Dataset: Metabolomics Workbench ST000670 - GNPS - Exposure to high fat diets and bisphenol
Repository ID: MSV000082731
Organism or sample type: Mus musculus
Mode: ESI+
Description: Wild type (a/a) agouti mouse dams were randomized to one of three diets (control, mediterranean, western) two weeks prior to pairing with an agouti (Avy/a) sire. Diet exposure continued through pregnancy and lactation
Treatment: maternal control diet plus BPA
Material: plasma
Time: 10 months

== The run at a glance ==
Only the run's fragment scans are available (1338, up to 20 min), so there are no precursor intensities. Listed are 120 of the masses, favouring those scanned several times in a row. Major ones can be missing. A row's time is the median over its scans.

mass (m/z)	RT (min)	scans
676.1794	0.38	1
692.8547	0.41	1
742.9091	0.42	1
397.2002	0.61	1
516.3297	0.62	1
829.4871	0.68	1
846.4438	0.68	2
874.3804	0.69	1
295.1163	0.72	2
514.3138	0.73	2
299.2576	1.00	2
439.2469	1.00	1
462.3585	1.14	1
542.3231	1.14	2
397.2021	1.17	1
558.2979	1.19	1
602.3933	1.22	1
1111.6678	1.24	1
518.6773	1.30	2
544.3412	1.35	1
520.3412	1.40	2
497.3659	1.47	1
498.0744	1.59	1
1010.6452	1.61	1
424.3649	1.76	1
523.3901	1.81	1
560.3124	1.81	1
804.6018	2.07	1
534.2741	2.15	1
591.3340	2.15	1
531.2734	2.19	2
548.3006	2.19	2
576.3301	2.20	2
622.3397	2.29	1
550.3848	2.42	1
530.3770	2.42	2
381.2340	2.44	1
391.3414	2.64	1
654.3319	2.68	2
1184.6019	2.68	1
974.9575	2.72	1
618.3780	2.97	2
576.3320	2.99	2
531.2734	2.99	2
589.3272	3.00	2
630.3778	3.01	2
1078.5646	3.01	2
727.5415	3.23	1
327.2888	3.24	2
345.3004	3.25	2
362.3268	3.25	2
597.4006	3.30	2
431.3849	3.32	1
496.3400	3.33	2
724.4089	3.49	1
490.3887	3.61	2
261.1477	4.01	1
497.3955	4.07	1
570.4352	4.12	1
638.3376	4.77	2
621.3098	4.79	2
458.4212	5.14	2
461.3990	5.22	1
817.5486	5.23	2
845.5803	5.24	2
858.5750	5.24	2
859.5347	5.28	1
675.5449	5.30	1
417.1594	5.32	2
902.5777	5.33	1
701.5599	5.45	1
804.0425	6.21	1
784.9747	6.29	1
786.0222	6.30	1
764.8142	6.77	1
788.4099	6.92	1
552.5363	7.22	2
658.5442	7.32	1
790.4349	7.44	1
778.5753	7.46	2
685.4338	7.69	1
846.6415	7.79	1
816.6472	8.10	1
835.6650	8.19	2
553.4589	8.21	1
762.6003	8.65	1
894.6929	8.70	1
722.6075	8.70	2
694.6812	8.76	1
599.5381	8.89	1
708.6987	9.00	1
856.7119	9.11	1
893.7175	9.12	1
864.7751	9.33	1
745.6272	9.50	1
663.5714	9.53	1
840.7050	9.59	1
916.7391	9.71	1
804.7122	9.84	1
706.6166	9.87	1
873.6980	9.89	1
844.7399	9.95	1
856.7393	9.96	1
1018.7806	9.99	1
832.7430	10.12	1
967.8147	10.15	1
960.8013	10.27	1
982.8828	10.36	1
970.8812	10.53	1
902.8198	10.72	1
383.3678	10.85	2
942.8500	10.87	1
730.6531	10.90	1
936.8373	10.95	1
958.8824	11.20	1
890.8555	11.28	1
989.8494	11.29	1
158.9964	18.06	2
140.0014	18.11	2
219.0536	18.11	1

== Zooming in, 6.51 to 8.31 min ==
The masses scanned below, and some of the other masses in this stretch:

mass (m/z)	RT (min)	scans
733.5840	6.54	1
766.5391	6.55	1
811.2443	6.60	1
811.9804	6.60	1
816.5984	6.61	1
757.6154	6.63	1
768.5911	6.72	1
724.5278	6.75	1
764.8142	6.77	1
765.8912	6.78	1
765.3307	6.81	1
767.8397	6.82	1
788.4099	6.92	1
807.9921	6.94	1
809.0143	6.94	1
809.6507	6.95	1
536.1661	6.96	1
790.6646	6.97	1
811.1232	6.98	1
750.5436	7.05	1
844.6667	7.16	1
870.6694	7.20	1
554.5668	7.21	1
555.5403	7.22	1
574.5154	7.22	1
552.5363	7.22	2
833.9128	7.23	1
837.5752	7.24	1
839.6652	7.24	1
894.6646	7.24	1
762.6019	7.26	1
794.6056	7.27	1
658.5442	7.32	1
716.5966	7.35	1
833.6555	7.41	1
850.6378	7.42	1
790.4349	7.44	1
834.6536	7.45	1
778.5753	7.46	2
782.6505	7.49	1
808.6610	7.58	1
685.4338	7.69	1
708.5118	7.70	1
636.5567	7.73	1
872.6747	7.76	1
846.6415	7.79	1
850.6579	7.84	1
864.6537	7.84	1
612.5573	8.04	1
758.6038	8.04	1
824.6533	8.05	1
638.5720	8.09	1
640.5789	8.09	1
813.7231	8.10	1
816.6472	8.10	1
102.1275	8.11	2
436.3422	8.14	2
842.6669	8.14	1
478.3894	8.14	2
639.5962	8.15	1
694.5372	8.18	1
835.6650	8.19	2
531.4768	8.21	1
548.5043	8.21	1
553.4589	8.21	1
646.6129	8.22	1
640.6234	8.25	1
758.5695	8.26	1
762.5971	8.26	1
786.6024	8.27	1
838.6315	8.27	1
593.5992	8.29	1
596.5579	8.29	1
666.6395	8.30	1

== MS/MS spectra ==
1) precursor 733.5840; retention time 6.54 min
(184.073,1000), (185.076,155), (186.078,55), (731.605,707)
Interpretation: Tentatively the lipid SM 35:1;O3 (C40H81N2O7P, [M+H]+). Estimated probability 0.66.
Fragment ions:
- 184.073 C5H15NO4P+

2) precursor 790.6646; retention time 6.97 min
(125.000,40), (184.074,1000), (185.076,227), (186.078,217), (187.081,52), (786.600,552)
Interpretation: Tentatively the lipid PC O-37:1 (C45H90NO7P, [M+H]+). The selected precursor is its M+2 isotope peak. Estimated probability 0.54.

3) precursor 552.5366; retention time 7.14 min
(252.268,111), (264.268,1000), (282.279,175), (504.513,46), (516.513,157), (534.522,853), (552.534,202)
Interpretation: [M+H]+ of Cer 18:1;O2/17:0, C35H69NO3 (rule-based lipid annotation). Double-bond positions are not determined.
Fragment ions:
- 252.268 C17H34N+
- 264.268 C18H34N+
- 282.279 C18H36NO+
- 504.513 C34H66NO+ (CH4O2 lost)
- 516.513 C35H66NO+ (2 H2O lost)
- 534.522 C35H68NO2+ (H2O lost)
- 552.534 precursor

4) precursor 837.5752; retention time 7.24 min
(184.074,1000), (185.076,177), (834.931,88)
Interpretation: Likely formula C46H78NO9P ([M+NH4]+, ion C46H82N2O9P+). Estimated probability 0.81.
Fragment ions:
- 184.074 C5H15NO4P+

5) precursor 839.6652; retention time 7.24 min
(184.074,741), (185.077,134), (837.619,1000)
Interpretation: Tentative composition C48H92N2O7P+.

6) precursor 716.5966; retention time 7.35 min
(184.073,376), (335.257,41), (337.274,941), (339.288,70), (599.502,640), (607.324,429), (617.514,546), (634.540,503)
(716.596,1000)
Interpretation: Ranked ion formulas (unconfirmed): C41H83NO6P+ 0.64. Assuming C41H83NO6P+: fragment formulas: 339.288 C21H39O3+, 337.274 C21H37O3+, 335.257 C21H35O3+, 184.073 C5H15NO4P+.

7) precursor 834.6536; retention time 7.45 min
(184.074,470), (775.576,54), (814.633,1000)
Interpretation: Likely the lipid SM 42:3;O2 (C47H91N2O6P, [M+Na]+). The selected precursor is its M+1 isotope peak. Estimated probability 0.75.

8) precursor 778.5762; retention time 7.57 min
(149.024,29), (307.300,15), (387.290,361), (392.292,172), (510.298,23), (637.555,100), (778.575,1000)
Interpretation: Tentatively the lipid PE O-40:6 (C45H80NO7P, [M+H]+). Estimated probability 0.54.
Fragment ions:
- 149.024 C8H5O3+
- 307.300 C21H39O+
- 387.290 C25H39O3+
- 392.292 C20H43NO4P+
- 510.298 C27H45NO6P+
- 778.575 precursor

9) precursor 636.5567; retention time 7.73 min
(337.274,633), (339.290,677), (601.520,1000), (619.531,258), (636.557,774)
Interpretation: [M+NH4]+ of DG 18:1_18:2, C39H70O5 (rule-based lipid annotation).
Fragment ions:
- 337.274 C21H37O3+
- 339.290 C21H39O3+
- 601.520 C39H69O4+ (H2O + NH3 lost)
- 619.531 C39H71O5+ (NH3 lost)
- 636.557 precursor

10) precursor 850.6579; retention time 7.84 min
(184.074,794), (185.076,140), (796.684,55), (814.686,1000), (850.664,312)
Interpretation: Tentative composition C50H91NO7P+. The selected precursor is its M+2 isotope peak.

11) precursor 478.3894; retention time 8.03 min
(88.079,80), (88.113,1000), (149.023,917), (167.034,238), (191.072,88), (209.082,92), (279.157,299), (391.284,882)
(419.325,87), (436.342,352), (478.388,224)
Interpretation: Tentative composition C29H52NO4+. Estimated probability 0.83.
Fragment ions:
- 88.113 C5H14N+
- 149.023 C8H5O3+
- 167.034 C8H7O4+
- 191.072 C11H11O3+
- 209.082 C11H13O4+
- 391.284 C24H39O4+ (C5H13N lost)
- 436.342 C26H46NO4+ (C3H6 lost)
- 478.388 precursor

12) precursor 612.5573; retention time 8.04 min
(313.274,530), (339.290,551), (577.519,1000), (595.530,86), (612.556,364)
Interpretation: The fragments point to diacylglycerol: DG 16:0_18:1, C37H70O5, [M+NH4]+. Double-bond positions are not determined.
Fragment ions:
- 313.274 C19H37O3+
- 339.290 C21H39O3+
- 577.519 C37H69O4+ (H2O + NH3 lost)
- 595.530 C37H71O5+ (NH3 lost)
- 612.556 precursor

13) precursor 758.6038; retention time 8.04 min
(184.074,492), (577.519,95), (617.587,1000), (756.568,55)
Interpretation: Composition C43H85NO7P+; not identified further. Estimated probability 0.95. Likely class: Glycerophospholipids.
Fragment ions:
- 184.074 C5H15NO4P+
- 577.519 C37H69O4+
- 617.587 C41H77O3+

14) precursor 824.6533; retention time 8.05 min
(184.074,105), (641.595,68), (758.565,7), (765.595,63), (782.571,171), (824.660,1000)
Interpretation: ether phosphatidylcholine; PC O-40:4; C48H90NO7P; [M+H]+.
Fragment ions:
- 184.074 C5H15NO4P+
- 824.660 precursor

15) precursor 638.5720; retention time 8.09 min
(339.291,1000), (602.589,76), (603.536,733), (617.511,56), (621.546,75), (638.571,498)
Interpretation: diacylglycerol; DG 18:1_18:1; C39H72O5; [M+NH4]+.
Fragment ions:
- 339.291 C21H39O3+
- 603.536 C39H71O4+ (H2O + NH3 lost)
- 621.546 C39H73O5+ (NH3 lost)
- 638.571 precursor

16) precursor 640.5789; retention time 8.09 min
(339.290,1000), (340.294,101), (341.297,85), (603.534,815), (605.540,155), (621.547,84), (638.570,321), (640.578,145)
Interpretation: Tentative composition C39H76NO5+.

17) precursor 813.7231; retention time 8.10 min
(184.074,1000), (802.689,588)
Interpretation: Likely the lipid SM 43:0;O2 (C48H99N2O6P, [M+H-H2O]+). Estimated probability 0.80.
Fragment ions:
- 184.074 C5H15NO4P+

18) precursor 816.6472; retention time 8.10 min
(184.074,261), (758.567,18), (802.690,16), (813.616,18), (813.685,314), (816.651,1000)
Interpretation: [M+H]+ of PC 38:1, C46H90NO8P (rule-based lipid annotation).
Fragment ions:
- 184.074 C5H15NO4P+
- 758.567 C42H81NO8P+ (C4H10 lost)
- 816.651 precursor

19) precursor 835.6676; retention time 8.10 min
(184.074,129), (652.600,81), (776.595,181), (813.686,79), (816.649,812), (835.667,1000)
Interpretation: Likely the lipid SM 42:2;O2 (C47H93N2O6P, [M+Na]+). Estimated probability 0.86.
Fragment ions:
- 776.595 C44H84NNaO6P+ (C3H9N lost)
- 835.667 precursor

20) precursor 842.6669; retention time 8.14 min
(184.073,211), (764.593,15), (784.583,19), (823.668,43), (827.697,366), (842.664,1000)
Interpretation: Lipid: PC 40:2 (C48H92NO8P, [M+H]+).
Fragment ions:
- 184.073 C5H15NO4P+
- 764.593 C45H83NO6P+
- 784.583 C44H83NO8P+ (C4H10 lost)
- 842.664 precursor

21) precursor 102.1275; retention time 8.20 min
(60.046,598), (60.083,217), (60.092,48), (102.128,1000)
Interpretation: Tentative composition C6H16N+.

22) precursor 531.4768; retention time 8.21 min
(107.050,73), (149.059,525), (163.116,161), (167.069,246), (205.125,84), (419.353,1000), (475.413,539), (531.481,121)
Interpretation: [M+H]+ of C35H62O3; probably Irganox 1076, CCCCCCCCCCCCCCCCCCOC(=O)CCc1cc(C(C)(C)C)c(O)c(C(C)(C)C)c1 or a near isomer. Estimated probability 0.76. Likely class: Fatty Acyls.
Fragment ions:
- 107.050 C7H7O+
- 149.059 C9H9O2+
- 419.353 C27H47O3+
- 475.413 C31H55O3+ (C4H8 lost)
- 531.481 precursor

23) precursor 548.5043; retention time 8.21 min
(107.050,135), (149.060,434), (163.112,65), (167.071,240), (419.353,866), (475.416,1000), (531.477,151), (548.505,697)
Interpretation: Appears at about the same time as scan 22, and the two masses fit one molecule, C35H62O3, as [M+H]+ there and [M+NH4]+ here. The ion is then C35H66NO3+.
Fragment ions:
- 107.050 C7H7O+
- 149.060 C9H9O2+
- 163.112 C11H15O+
- 167.071 C9H11O3+
- 419.353 C27H47O3+
- 475.416 C31H55O3+ (C4H11N lost)
- 531.477 C35H63O3+ (NH3 lost)
- 548.505 precursor

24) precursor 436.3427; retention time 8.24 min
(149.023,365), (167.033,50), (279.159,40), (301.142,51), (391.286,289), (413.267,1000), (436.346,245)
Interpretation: Composition C26H46NO4+; not identified further. A better scan would help confirm this. Some main peaks are unassigned, so the spectrum may be mixed.

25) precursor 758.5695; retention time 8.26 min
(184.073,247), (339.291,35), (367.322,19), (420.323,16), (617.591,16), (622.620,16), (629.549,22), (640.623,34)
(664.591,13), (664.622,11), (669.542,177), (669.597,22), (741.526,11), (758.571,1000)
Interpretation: [M+H]+ of PC 34:2, C42H80NO8P (rule-based lipid annotation). Sum composition; the individual chains are not resolved.
Fragment ions:
- 184.073 C5H15NO4P+
- 339.291 C21H39O3+
- 367.322 C23H43O3+
- 420.323 C22H47NO4P+
- 617.591 C41H77O3+
- 629.549 C41H73O4+
- 664.591 C41H78NO5+ (CH3O3P lost)
- 669.542 C36H78O8P+ (C6H3N lost)
- 758.571 precursor

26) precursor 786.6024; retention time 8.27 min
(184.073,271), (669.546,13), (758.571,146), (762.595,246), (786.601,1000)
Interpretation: PC 36:2, C44H84NO8P, [M+H]+; phosphatidylcholine by its class-specific fragments.
Fragment ions:
- 184.073 C5H15NO4P+
- 758.571 C42H81NO8P+ (C2H4 lost)
- 786.601 precursor

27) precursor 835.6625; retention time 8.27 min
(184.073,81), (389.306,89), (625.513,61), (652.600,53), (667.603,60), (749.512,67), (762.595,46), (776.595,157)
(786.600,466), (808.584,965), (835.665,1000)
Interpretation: Composition C48H92NaO9+; not identified further. Another ion of the same compound would help confirm this.

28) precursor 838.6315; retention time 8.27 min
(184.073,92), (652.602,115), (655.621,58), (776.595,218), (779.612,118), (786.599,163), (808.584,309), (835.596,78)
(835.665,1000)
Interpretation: Tentative composition C46H90NNaO8P+.

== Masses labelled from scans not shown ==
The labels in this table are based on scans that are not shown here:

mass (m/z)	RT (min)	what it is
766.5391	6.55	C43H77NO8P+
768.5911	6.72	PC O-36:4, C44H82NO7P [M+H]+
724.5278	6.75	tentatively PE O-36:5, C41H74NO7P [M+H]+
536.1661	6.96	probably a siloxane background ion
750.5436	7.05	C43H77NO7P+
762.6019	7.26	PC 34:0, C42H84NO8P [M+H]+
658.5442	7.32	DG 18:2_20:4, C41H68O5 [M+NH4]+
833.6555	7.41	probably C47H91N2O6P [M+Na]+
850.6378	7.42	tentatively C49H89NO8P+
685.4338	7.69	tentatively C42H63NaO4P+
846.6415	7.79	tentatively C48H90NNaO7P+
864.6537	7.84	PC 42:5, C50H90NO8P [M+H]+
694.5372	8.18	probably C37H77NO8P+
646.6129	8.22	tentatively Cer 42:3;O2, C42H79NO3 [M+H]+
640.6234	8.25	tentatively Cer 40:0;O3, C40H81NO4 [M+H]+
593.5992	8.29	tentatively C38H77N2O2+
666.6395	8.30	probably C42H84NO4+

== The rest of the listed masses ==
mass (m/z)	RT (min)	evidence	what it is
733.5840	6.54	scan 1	tentatively SM 35:1;O3, C40H81N2O7P [M+H]+
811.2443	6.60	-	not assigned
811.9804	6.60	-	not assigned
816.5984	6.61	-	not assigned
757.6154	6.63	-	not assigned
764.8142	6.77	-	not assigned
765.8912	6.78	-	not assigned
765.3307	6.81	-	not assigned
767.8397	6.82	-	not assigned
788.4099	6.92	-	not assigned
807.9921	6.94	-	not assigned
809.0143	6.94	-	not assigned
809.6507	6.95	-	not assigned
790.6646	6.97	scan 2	perhaps an isotope peak of C45H91NO7P+
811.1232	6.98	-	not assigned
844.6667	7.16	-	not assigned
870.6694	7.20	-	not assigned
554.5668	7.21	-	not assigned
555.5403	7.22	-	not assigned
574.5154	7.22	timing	probably [M+Na]+ of the molecule that gives 552.5363 (Cer 18:1;O2/17:0)
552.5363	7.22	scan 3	Cer 18:1;O2/17:0, C35H69NO3 [M+H]+
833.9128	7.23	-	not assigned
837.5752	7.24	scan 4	probably C46H78NO9P [M+NH4]+
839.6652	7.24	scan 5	tentatively C48H92N2O7P+
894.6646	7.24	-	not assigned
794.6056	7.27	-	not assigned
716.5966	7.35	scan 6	not assigned
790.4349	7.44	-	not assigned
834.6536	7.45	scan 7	perhaps an isotope peak of C47H91N2NaO6P+
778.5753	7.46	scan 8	tentatively PE O-40:6, C45H80NO7P [M+H]+
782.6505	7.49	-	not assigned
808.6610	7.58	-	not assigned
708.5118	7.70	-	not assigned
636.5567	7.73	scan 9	DG 18:1_18:2, C39H70O5 [M+NH4]+
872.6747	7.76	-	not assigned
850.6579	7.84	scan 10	perhaps an isotope peak of C50H91NO7P+
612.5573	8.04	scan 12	DG 16:0_18:1, C37H70O5 [M+NH4]+
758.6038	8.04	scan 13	C43H85NO7P+
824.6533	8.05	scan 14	PC O-40:4, C48H90NO7P [M+H]+
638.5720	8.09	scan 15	DG 18:1_18:1, C39H72O5 [M+NH4]+
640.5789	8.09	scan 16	perhaps an isotope peak of C39H76NO5+
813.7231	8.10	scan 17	likely SM 43:0;O2, C48H99N2O6P [M+H-H2O]+
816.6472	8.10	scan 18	PC 38:1, C46H90NO8P [M+H]+
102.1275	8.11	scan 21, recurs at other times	tentatively C6H16N+ (perhaps background, or a peak's tail)
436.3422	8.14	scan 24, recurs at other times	probably C26H46NO4+ (the spectrum may be mixed) (perhaps background, or a peak's tail)
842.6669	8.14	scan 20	PC 40:2, C48H92NO8P [M+H]+
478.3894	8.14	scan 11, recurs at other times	tentatively C29H52NO4+ (perhaps background, or a peak's tail)
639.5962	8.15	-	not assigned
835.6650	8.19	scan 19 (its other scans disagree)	likely SM 42:2;O2, C47H93N2O6P [M+Na]+
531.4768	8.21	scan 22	likely Irganox 1076 or an isomer, C35H62O3 [M+H]+, usually a lab contaminant
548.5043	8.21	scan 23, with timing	probably [M+NH4]+ of the molecule that gives 531.4768 (likely Irganox 1076 or an isomer), usually a lab contaminant
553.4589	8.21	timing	probably [M+Na]+ of the molecule that gives 531.4768 (likely Irganox 1076 or an isomer), usually a lab contaminant
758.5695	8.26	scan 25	PC 34:2, C42H80NO8P [M+H]+
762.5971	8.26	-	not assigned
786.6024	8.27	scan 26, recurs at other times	PC 36:2, C44H84NO8P [M+H]+ (perhaps background, or a peak's tail)
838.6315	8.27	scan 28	tentatively C46H90NNaO8P+
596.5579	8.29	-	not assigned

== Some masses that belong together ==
- At 7.22 min, 2 masses probably come from one molecule, Cer 18:1;O2/17:0 (C35H69NO3): 552.5363 [M+H]+ and 574.5154 [M+Na]+.
- At 8.21 min, 3 masses probably come from one molecule, likely Irganox 1076 or an isomer (C35H62O3), usually a lab contaminant: 531.4768 [M+H]+, 553.4589 [M+Na]+ and 548.5043 [M+NH4]+.